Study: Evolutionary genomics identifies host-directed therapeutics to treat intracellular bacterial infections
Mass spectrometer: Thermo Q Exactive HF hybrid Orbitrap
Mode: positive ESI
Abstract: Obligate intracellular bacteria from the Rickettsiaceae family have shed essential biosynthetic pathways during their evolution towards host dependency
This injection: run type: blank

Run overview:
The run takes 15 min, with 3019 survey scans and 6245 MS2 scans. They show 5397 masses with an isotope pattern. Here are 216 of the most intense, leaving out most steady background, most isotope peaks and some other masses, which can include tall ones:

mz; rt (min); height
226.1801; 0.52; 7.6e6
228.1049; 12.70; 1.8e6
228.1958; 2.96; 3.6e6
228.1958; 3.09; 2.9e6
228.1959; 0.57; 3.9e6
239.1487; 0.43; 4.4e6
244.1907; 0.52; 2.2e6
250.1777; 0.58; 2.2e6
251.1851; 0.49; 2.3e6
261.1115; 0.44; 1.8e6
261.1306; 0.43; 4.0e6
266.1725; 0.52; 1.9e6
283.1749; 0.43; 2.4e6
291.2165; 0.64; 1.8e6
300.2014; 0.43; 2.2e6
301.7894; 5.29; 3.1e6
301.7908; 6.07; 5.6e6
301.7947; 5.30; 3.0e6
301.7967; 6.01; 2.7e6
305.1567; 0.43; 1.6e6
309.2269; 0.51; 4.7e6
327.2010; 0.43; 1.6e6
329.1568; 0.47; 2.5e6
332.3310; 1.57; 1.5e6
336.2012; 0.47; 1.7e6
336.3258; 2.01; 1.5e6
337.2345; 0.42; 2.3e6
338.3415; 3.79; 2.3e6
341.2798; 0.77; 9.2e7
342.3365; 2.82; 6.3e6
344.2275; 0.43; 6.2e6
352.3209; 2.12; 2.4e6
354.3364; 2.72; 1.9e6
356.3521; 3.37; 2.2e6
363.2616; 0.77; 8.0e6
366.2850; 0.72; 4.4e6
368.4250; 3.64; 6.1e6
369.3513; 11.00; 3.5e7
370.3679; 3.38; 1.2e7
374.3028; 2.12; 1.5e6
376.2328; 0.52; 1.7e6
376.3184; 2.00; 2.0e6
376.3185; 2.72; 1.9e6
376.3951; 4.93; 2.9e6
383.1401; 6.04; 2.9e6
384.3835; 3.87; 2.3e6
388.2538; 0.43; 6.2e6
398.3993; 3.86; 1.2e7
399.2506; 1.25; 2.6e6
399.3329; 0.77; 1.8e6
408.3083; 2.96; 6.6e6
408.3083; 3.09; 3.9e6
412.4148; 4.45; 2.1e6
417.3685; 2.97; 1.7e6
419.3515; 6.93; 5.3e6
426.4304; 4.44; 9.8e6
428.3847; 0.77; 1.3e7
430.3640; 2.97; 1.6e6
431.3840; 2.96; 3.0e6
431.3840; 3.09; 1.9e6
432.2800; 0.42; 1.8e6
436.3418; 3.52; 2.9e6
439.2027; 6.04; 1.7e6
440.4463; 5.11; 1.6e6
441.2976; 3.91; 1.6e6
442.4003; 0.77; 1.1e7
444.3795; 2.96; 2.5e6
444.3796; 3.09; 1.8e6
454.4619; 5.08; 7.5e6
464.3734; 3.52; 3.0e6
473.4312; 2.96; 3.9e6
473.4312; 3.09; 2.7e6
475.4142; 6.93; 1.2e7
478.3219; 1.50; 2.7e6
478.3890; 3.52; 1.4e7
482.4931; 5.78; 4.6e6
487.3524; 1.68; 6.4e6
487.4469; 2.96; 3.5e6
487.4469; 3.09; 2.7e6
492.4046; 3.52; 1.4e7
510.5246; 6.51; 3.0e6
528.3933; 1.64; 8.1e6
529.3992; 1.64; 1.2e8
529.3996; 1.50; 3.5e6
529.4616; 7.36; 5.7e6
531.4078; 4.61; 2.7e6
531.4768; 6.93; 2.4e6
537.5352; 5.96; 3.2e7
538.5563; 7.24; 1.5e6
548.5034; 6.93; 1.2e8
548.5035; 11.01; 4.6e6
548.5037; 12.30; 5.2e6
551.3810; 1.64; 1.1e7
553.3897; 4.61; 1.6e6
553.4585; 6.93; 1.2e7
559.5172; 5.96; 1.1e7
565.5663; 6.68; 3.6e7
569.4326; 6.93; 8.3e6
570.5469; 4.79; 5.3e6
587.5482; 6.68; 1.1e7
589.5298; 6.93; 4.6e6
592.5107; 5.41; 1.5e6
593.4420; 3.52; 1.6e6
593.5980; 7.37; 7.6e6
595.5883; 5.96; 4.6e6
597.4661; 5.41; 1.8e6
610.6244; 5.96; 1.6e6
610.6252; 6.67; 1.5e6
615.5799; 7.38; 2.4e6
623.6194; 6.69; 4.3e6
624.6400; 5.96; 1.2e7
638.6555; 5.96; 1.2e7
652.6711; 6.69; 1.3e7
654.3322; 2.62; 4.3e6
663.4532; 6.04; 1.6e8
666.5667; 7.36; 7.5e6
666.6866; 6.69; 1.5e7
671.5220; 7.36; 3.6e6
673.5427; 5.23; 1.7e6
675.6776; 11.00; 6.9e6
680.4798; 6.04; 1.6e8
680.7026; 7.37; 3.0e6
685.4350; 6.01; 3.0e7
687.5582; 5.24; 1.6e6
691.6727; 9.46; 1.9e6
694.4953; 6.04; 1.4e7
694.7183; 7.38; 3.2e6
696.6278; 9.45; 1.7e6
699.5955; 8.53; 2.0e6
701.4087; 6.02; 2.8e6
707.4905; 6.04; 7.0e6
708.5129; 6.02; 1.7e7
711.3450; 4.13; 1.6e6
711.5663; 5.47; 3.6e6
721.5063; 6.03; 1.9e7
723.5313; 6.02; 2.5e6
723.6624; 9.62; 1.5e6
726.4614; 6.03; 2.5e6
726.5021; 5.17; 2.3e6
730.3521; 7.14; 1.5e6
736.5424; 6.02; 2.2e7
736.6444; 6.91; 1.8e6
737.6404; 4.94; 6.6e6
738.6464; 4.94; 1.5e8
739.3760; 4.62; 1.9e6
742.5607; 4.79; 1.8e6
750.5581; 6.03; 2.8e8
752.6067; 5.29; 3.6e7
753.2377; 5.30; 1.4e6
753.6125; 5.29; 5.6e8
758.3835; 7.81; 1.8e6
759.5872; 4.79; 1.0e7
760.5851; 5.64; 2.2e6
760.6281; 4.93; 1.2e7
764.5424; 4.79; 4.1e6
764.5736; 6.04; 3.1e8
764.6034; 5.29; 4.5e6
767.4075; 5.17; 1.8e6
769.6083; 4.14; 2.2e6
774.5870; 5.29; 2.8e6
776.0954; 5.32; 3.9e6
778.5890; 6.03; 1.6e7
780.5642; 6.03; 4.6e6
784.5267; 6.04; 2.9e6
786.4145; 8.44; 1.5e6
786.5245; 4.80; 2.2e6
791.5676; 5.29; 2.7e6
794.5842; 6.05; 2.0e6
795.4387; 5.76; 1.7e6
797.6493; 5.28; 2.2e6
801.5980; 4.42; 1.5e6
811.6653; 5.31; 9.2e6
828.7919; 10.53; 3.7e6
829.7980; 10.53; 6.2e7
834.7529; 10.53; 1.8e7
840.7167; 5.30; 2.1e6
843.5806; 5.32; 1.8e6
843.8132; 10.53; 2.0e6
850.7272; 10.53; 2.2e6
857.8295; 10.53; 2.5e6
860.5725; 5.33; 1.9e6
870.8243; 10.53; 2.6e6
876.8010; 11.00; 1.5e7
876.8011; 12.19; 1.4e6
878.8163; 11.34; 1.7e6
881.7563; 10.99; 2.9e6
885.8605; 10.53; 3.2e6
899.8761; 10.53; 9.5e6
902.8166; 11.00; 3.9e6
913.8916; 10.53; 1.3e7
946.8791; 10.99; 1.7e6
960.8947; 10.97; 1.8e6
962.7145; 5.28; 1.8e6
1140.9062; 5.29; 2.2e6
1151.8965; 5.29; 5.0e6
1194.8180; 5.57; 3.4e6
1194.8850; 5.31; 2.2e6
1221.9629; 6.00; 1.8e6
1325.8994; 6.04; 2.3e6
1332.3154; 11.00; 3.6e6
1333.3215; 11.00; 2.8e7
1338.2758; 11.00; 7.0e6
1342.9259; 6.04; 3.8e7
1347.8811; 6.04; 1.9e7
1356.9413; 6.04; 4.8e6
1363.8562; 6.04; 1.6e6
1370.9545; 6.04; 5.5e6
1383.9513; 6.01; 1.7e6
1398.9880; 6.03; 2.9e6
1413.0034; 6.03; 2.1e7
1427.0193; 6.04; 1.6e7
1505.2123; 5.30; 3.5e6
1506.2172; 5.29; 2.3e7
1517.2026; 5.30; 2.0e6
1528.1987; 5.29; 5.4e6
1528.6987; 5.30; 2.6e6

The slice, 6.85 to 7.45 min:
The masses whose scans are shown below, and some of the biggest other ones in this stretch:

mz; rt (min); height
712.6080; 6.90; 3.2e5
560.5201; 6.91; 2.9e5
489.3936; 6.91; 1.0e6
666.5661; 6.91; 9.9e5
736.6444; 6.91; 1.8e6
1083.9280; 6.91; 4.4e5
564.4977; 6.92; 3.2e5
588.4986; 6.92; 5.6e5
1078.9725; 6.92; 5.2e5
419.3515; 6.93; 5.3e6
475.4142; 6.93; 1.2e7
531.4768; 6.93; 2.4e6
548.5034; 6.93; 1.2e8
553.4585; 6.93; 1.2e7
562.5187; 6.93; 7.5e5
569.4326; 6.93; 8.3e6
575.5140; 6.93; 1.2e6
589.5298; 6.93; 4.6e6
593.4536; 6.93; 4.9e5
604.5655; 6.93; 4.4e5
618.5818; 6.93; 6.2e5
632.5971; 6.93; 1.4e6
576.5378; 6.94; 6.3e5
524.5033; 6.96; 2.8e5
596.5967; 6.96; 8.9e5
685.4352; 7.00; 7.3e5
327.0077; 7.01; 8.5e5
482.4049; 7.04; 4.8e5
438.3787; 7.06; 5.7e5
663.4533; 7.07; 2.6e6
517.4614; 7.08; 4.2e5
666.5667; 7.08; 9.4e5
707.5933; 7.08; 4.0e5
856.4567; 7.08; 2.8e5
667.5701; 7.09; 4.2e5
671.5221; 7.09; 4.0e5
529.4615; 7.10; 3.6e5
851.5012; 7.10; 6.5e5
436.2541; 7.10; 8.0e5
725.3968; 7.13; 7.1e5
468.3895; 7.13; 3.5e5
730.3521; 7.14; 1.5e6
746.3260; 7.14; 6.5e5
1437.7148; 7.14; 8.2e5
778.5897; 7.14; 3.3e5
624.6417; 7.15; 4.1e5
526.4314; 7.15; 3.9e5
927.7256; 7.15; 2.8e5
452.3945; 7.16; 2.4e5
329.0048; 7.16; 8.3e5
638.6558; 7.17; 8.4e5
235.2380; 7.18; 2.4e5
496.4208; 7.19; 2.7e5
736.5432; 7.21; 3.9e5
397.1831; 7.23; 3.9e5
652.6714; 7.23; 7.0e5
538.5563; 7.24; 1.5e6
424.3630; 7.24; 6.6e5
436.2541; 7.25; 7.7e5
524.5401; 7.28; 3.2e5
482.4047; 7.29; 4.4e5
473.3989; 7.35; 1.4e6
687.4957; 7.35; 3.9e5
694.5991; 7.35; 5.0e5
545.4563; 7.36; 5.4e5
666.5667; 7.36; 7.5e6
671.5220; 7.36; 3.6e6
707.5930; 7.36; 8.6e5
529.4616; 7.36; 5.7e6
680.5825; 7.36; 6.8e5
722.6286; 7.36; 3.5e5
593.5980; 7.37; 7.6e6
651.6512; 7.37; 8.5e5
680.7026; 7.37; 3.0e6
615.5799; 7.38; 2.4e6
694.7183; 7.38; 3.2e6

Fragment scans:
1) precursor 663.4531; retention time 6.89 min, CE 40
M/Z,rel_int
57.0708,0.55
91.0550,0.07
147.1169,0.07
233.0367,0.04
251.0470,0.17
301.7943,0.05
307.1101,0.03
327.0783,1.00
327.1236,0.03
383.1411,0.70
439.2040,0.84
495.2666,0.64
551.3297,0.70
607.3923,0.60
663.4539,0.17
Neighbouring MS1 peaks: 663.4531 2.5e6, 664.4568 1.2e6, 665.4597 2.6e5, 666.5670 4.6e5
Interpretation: Small ions: 91.0550 C7H7+, 57.0708 C4H9+. Ranked ion formulas (unconfirmed): C44H59N2O3+, score 0.20.

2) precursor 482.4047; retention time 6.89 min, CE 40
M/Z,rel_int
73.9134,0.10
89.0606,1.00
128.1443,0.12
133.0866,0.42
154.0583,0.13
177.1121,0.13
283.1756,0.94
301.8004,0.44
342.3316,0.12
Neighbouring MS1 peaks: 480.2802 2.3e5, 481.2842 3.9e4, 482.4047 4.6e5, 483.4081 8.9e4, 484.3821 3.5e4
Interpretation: C25H56NO7+; most likely C25H52O7 as [M+NH4]+. No structure assigned.

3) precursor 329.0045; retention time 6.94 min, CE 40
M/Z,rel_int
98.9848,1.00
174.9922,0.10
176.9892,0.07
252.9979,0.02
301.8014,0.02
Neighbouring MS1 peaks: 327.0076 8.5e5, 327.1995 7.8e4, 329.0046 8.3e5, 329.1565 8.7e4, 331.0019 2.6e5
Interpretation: Ion formula probably C9H19Cl3O4P+. The selected precursor is its M+2 isotope peak. (p = 0.77)

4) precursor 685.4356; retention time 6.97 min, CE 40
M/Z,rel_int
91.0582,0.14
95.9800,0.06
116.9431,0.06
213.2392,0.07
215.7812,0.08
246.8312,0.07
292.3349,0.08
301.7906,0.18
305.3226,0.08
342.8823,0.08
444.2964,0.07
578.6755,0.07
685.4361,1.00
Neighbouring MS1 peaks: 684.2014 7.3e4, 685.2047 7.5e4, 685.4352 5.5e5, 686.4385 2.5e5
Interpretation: Ion formula C42H63NaO4P+; adduct and structure open. Another ion of the same compound would help confirm this.

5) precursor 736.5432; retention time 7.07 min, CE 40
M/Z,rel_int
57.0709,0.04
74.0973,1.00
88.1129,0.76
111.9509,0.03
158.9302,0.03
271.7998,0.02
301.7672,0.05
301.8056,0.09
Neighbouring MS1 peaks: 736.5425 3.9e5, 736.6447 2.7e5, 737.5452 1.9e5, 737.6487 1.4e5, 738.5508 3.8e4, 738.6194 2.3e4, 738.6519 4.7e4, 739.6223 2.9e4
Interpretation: Small ions: 88.1129 C5H14N+, 74.0973 C4H12N+. Ranked ion formulas (unconfirmed): C46H75NO4P+, score 0.15.

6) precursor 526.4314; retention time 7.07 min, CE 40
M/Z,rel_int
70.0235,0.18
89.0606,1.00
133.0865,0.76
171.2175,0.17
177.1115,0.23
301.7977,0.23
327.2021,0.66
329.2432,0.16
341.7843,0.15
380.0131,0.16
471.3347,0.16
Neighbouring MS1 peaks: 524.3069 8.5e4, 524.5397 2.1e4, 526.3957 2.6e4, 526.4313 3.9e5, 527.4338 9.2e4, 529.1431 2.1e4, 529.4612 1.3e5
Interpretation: C27H60NO8+; most likely C27H56O8 as [M+NH4]+. No structure assigned. (p = 0.92). Class: Organooxygen compounds. A better scan would help confirm this.
Annotated peaks: 327.2021: C14H31O8+ (C13H29N lost)
Possible structures for C27H56O8 [M+NH4]+ (probability): CCCCCCCCCCCCCOCCOCCOCCOCCOCCOCCOCCO (17%); CCCCCCCCCCCC(C)OCCOCCOCCOCCOCCOCCOCCO (in silico) (9%); something else (74%)

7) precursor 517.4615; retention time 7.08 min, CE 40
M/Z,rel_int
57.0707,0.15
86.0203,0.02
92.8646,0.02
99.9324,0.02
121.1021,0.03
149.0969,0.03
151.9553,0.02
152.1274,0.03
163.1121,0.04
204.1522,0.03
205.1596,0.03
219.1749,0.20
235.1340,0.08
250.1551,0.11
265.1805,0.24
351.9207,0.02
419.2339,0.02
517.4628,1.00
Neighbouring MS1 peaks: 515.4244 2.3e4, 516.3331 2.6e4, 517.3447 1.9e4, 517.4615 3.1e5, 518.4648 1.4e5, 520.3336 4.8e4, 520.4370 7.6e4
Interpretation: Ranked ion formulas (unconfirmed): C34H61O3+, score 0.87. If right, neutral C34H60O3, [M+H]+. Assuming C34H61O3+: assigned product ions: 265.1805 C16H25O3+, 235.1340 C14H19O3+, 219.1749 C15H23O+, 205.1596 C14H21O+, 163.1121 C11H15O+, 149.0969 C10H13O+, 121.1021 C9H13+, 57.0707 C4H9+.

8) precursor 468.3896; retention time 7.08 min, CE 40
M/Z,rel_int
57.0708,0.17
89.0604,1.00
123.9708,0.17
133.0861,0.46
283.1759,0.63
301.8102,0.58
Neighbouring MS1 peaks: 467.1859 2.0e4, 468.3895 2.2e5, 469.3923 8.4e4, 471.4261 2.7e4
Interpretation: C24H54NO7+; most likely C24H50O7 as [M+NH4]+. No structure assigned. (p = 0.74). Class: Organooxygen compounds.
Annotated peaks: 283.1759: C12H27O7+ (C12H27N lost); 57.0708: C4H9+
Possible structures for C24H50O7 [M+NH4]+ (probability): Hexaethylene glycol monododecyl ether, CCCCCCCCCCCCOCCOCCOCCOCCOCCOCCO (14%); CCCCCCCCCCC(C)OCCOCCOCCOCCOCCOCCO (in silico) (10%); CC(C)CC(C)CC(CC(C)C)OCCOCCOCCOCCOCCOCCO (5%); something else (71%)

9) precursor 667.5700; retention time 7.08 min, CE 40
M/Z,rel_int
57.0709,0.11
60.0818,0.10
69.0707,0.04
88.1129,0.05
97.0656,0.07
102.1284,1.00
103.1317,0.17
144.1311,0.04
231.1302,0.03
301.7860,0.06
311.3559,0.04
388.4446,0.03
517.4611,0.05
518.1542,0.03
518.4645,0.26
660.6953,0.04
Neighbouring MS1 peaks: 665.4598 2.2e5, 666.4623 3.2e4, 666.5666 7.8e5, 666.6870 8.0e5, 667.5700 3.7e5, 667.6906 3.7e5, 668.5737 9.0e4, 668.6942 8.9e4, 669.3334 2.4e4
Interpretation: Small ions: 102.1284 C6H16N+, 97.0656 C6H9O+, 88.1129 C5H14N+. The spectrum may be mixed.

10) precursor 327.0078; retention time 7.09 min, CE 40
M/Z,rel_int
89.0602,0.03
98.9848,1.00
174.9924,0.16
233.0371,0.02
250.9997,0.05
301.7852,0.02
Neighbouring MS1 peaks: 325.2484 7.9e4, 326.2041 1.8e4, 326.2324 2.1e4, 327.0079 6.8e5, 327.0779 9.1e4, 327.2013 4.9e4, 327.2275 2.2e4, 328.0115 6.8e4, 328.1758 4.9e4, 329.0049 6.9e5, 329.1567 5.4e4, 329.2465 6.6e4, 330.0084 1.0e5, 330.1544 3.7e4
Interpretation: Ion formula probably C9H19Cl3O4P+.

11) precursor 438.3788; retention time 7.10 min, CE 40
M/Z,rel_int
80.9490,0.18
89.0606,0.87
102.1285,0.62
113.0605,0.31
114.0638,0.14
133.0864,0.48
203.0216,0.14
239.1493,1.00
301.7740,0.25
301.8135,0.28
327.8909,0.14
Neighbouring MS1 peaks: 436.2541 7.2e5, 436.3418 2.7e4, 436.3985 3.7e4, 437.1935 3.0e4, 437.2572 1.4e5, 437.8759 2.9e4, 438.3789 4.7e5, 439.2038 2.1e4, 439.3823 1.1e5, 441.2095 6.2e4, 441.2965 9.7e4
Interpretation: Ion formula probably C23H52NO6+. (p = 0.75). Class: Organooxygen compounds.
Annotated peaks: 239.1493: C10H23O6+ (C13H29N lost); 113.0605: C6H9O2+

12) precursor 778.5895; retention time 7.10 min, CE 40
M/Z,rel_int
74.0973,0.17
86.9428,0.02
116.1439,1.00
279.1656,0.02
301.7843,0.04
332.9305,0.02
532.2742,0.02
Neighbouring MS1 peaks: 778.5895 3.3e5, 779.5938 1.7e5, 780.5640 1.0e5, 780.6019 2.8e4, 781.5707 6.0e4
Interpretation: Small ions: 116.1439 C7H18N+, 74.0973 C4H12N+.

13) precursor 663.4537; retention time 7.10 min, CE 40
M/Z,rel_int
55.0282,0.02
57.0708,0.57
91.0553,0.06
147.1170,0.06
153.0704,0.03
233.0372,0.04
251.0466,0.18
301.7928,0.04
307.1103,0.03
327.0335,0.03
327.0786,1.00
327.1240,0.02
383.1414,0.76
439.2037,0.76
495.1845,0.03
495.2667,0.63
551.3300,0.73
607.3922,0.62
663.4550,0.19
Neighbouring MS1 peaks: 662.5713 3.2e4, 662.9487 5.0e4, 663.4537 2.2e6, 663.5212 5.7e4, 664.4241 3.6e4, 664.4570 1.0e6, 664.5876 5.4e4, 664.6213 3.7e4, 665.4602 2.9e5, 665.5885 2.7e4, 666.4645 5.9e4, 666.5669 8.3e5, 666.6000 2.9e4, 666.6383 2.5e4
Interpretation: Small ions: 91.0553 C7H7+, 57.0708 C4H9+.

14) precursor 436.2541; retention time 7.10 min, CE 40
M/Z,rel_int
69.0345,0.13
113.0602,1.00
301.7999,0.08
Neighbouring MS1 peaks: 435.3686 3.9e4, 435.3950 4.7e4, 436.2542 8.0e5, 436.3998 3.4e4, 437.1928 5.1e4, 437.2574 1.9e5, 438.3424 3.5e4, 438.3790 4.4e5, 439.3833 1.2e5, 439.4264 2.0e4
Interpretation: C20H38NO9+; most likely C20H34O9 as [M+NH4]+. No structure assigned. (p = 0.98).
Annotated peaks: 113.0602: C6H9O2+; 69.0345: C4H5O+
Possible structures for C20H34O9 [M+NH4]+ (probability): C=C(C)C(=O)OCCOCCOCCOCCOCCOCCOC(=O)C(=C)C (56%); something else (44%)

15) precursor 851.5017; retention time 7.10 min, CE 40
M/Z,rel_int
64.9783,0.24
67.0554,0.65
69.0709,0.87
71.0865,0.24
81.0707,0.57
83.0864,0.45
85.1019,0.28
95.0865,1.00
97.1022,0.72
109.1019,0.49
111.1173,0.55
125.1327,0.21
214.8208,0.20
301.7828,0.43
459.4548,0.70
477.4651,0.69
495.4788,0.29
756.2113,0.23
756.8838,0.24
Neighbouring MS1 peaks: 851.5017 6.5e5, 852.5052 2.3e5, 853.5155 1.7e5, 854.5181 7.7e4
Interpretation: Small ions: 125.1327 C9H17+, 111.1173 C8H15+, 109.1019 C8H13+, 97.1022 C7H13+, 95.0865 C7H11+, 85.1019 C6H13+, 83.0864 C6H11+, 81.0707 C6H9+, 71.0865 C5H11+.

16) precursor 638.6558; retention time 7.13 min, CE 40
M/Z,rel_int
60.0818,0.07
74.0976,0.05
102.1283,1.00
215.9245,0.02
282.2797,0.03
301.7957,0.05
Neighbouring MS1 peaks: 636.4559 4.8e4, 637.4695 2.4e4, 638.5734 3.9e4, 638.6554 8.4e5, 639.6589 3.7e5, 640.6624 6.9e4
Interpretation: Small ions: 102.1283 C6H16N+. Ranked ion formulas (unconfirmed): C40H84N3O2+, score 0.20.

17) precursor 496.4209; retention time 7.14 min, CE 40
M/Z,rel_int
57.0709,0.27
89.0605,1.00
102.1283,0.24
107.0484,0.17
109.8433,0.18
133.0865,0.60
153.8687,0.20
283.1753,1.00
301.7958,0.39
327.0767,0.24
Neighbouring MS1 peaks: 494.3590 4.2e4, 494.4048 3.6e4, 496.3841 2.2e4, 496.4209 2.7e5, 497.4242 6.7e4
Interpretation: Ion formula C26H58NO7+; adduct and structure open. A better scan would help confirm this.

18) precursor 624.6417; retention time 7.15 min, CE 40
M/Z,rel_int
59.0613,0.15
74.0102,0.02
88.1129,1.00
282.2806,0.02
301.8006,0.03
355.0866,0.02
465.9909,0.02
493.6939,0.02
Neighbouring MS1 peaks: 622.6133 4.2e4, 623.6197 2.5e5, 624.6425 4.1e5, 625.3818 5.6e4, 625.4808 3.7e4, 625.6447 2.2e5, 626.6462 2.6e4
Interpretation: Small ions: 88.1129 C5H14N+, 59.0613 C2H7N2+. Ranked ion formulas (unconfirmed): C44H82N+, score 0.17.

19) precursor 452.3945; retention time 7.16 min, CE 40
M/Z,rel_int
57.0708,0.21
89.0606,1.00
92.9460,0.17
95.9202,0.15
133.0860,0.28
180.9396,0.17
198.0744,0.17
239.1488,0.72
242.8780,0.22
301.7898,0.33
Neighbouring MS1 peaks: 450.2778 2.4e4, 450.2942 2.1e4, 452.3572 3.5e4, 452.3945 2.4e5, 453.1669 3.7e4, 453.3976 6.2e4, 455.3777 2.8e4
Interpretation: Ion formula C24H54NO6+; adduct and structure open. A better scan would help confirm this.

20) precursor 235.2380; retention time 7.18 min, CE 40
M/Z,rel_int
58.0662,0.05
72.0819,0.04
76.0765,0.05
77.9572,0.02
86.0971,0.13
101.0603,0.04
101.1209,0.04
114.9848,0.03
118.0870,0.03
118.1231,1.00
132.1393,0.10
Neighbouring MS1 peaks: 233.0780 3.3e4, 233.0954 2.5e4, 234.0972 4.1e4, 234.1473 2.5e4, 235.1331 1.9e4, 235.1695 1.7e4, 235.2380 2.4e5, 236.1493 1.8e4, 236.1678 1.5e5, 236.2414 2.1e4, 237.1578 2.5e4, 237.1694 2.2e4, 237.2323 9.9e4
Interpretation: The ion at 118.1231 would be the monomer if this is a proton-bound dimer. Small ions: 132.1393 C7H18NO+, 118.1231 C6H16NO+, 76.0765 C3H10NO+.

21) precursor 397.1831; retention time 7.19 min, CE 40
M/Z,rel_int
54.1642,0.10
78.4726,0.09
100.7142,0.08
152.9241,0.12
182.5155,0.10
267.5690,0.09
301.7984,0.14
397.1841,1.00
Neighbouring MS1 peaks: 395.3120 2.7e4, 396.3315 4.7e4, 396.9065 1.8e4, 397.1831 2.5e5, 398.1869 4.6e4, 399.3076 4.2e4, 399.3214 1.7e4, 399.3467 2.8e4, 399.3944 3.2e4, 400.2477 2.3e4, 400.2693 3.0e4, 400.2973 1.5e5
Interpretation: Ion formula C18H30NaO8+; adduct and structure open. Another ion of the same compound would help confirm this.

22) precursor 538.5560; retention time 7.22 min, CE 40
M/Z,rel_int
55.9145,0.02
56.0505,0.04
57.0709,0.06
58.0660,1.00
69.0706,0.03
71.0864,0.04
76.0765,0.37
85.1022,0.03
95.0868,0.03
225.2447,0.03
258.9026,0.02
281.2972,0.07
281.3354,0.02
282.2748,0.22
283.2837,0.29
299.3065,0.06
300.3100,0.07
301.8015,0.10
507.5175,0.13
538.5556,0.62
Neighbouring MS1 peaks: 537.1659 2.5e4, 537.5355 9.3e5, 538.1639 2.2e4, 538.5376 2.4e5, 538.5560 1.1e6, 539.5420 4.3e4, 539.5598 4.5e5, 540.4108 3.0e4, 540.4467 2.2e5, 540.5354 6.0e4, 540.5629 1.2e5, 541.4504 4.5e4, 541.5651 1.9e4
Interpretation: Mass differences fit CH5N to 507.5175. Ranked ion formulas (unconfirmed): C35H72NO2+, score 0.76. If right, neutral C35H71NO2, [M+H]+. Assuming C35H72NO2+: peaks explained: 507.5175 C34H67O2+, 76.0765 C3H10NO+, 58.0660 C3H8N+, 57.0709 C4H9+.

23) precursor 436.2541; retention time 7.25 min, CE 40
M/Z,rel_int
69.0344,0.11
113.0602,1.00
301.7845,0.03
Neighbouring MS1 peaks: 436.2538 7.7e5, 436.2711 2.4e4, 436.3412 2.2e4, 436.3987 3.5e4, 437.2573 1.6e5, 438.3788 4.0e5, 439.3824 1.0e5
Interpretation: C20H38NO9+; most likely C20H34O9 as [M+NH4]+. No structure assigned. (p = 0.87). Class: Carboxylic acids and derivatives.
Annotated peaks: 113.0602: C6H9O2+; 69.0344: C4H5O+
Possible structures for C20H34O9 [M+NH4]+ (probability): C=C(C)C(=O)OCCOCCOCCOCCOCCOCCOC(=O)C(=C)C (57%); something else (43%)

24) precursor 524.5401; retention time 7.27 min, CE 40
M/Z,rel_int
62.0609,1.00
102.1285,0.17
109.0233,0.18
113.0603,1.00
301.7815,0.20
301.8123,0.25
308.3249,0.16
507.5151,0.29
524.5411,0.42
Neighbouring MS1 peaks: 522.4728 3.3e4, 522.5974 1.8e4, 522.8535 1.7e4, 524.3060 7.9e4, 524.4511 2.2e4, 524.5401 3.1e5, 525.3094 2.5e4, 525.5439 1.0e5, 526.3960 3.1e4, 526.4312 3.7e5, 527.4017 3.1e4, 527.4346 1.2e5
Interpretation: Ion formula probably C34H70NO2+. (p = 0.88).
Annotated peaks: 524.5411: C34H70NO2+ (precursor); 507.5151: C34H67O2+ (NH3 lost); 113.0603: C6H9O2+

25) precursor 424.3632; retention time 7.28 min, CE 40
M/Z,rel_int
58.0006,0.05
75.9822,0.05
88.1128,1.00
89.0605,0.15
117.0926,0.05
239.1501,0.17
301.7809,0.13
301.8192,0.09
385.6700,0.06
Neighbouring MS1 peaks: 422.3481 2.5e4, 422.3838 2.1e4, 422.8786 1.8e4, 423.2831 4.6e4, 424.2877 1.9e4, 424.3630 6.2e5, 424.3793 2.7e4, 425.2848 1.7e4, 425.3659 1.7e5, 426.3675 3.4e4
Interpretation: Ion formula probably C22H50NO6+. (p = 0.87). Class: Organooxygen compounds.
Annotated peaks: 239.1501: C10H23O6+ (C12H27N lost); 117.0926: C6H13O2+

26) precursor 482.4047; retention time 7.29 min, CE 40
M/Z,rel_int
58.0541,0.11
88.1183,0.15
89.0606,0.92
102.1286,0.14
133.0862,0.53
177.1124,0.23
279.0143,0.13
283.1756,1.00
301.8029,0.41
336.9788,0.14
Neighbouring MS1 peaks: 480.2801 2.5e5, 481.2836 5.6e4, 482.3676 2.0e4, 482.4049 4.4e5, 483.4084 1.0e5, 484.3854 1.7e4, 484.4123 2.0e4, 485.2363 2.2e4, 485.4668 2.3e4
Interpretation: C25H56NO7+; most likely C25H52O7 as [M+NH4]+. No structure assigned.

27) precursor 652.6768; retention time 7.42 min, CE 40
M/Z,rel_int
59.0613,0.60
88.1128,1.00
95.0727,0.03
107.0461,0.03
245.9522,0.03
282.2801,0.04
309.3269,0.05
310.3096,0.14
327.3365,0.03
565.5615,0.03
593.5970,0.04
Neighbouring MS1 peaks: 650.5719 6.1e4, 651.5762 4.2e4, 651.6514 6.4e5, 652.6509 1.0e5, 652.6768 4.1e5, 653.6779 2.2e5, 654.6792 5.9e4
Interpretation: Small ions: 88.1128 C5H14N+, 59.0613 C2H7N2+.

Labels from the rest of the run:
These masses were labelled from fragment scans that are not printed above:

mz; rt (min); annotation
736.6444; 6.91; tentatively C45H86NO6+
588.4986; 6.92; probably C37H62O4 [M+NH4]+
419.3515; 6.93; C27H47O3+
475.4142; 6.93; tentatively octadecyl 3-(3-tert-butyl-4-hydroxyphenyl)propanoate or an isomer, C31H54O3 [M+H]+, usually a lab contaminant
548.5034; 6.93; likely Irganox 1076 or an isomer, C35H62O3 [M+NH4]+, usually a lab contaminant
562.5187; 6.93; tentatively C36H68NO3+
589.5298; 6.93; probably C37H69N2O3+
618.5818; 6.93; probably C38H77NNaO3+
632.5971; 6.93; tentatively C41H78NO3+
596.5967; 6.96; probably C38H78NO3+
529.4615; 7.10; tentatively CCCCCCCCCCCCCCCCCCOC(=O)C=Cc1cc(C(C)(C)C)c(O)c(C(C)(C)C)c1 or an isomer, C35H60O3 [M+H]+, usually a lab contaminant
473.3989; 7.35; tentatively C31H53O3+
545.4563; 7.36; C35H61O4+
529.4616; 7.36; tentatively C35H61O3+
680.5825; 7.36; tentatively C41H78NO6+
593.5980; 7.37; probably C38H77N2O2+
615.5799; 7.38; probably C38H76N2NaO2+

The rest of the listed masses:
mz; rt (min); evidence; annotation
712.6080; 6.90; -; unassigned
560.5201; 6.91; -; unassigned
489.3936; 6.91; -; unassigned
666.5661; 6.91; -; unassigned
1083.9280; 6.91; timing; probably [2M+Na]+ of the molecule that gives 548.5034 (likely Irganox 1076 or an isomer), usually a lab contaminant
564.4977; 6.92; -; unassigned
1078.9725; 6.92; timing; probably [2M+NH4]+ of the molecule that gives 548.5034 (likely Irganox 1076 or an isomer), usually a lab contaminant
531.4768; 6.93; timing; probably [M+H]+ of the molecule that gives 548.5034 (likely Irganox 1076 or an isomer), usually a lab contaminant
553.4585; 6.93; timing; probably [M+Na]+ of the molecule that gives 548.5034 (likely Irganox 1076 or an isomer), usually a lab contaminant
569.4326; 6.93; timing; probably [M+K]+ of the molecule that gives 548.5034 (likely Irganox 1076 or an isomer), usually a lab contaminant
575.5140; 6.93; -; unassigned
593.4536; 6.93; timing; probably [M+Na]+ of the molecule that gives 588.4986 (C37H62O4)
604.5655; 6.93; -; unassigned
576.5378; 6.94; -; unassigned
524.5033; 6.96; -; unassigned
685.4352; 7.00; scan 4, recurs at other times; probably C42H63NaO4P+ (perhaps background, or a peak's tail)
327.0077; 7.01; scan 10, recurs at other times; tentatively C9H19Cl3O4P+ (perhaps background, or a peak's tail)
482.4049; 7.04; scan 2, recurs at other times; probably C25H52O7 [M+NH4]+ (perhaps background, or a peak's tail)
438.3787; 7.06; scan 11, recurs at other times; tentatively C23H52NO6+ (perhaps background, or a peak's tail)
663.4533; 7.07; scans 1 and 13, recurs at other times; unassigned (perhaps background, or a peak's tail)
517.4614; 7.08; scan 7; unassigned
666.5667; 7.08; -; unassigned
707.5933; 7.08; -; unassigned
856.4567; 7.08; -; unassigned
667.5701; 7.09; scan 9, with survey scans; probably an isotope peak of 666.5667
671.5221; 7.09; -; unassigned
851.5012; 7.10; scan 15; unassigned
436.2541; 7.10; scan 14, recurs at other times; probably C20H34O9 [M+NH4]+ (perhaps background, or a peak's tail)
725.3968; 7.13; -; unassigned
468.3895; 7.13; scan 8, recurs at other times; probably C24H50O7 [M+NH4]+ (perhaps background, or a peak's tail)
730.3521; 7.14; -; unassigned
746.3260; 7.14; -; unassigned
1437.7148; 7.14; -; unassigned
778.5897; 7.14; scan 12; unassigned
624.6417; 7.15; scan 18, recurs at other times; unassigned (perhaps background, or a peak's tail)
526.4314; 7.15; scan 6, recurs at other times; probably C27H56O8 [M+NH4]+ (perhaps background, or a peak's tail)
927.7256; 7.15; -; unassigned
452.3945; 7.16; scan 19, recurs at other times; probably C24H54NO6+ (perhaps background, or a peak's tail)
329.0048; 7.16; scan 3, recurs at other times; perhaps an isotope peak of C9H19Cl3O4P+ (perhaps background, or a peak's tail)
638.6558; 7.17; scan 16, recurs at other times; unassigned (perhaps background, or a peak's tail)
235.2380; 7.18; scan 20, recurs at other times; unassigned (perhaps background, or a peak's tail)
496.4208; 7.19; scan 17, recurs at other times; probably C26H58NO7+ (perhaps background, or a peak's tail)
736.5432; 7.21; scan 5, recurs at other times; unassigned (perhaps background, or a peak's tail)
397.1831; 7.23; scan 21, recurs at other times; probably C18H30NaO8+ (perhaps background, or a peak's tail)
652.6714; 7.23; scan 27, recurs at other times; unassigned (perhaps background, or a peak's tail)
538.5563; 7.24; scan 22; unassigned
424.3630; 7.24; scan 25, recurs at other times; tentatively C22H50NO6+ (perhaps background, or a peak's tail)
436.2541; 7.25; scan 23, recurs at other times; probably C20H34O9 [M+NH4]+ (perhaps background, or a peak's tail)
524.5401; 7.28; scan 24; tentatively C34H70NO2+
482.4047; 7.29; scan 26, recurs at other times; probably C25H52O7 [M+NH4]+ (perhaps background, or a peak's tail)
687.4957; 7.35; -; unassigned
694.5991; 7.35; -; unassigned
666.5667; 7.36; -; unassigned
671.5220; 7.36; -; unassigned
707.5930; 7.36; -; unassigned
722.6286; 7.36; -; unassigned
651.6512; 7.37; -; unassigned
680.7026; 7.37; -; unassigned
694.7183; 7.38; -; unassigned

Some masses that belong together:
- At 6.92 min, 2 masses probably come from one molecule, C37H62O4: 588.4986 [M+NH4]+ and 593.4536 [M+Na]+.
- At 6.93 min, 6 masses probably come from one molecule, likely Irganox 1076 or an isomer (C35H62O3), usually a lab contaminant: 548.5034 [M+NH4]+, 531.4768 [M+H]+, 553.4585 [M+Na]+, 569.4326 [M+K]+, 1083.9280 [2M+Na]+ and 1078.9725 [2M+NH4]+.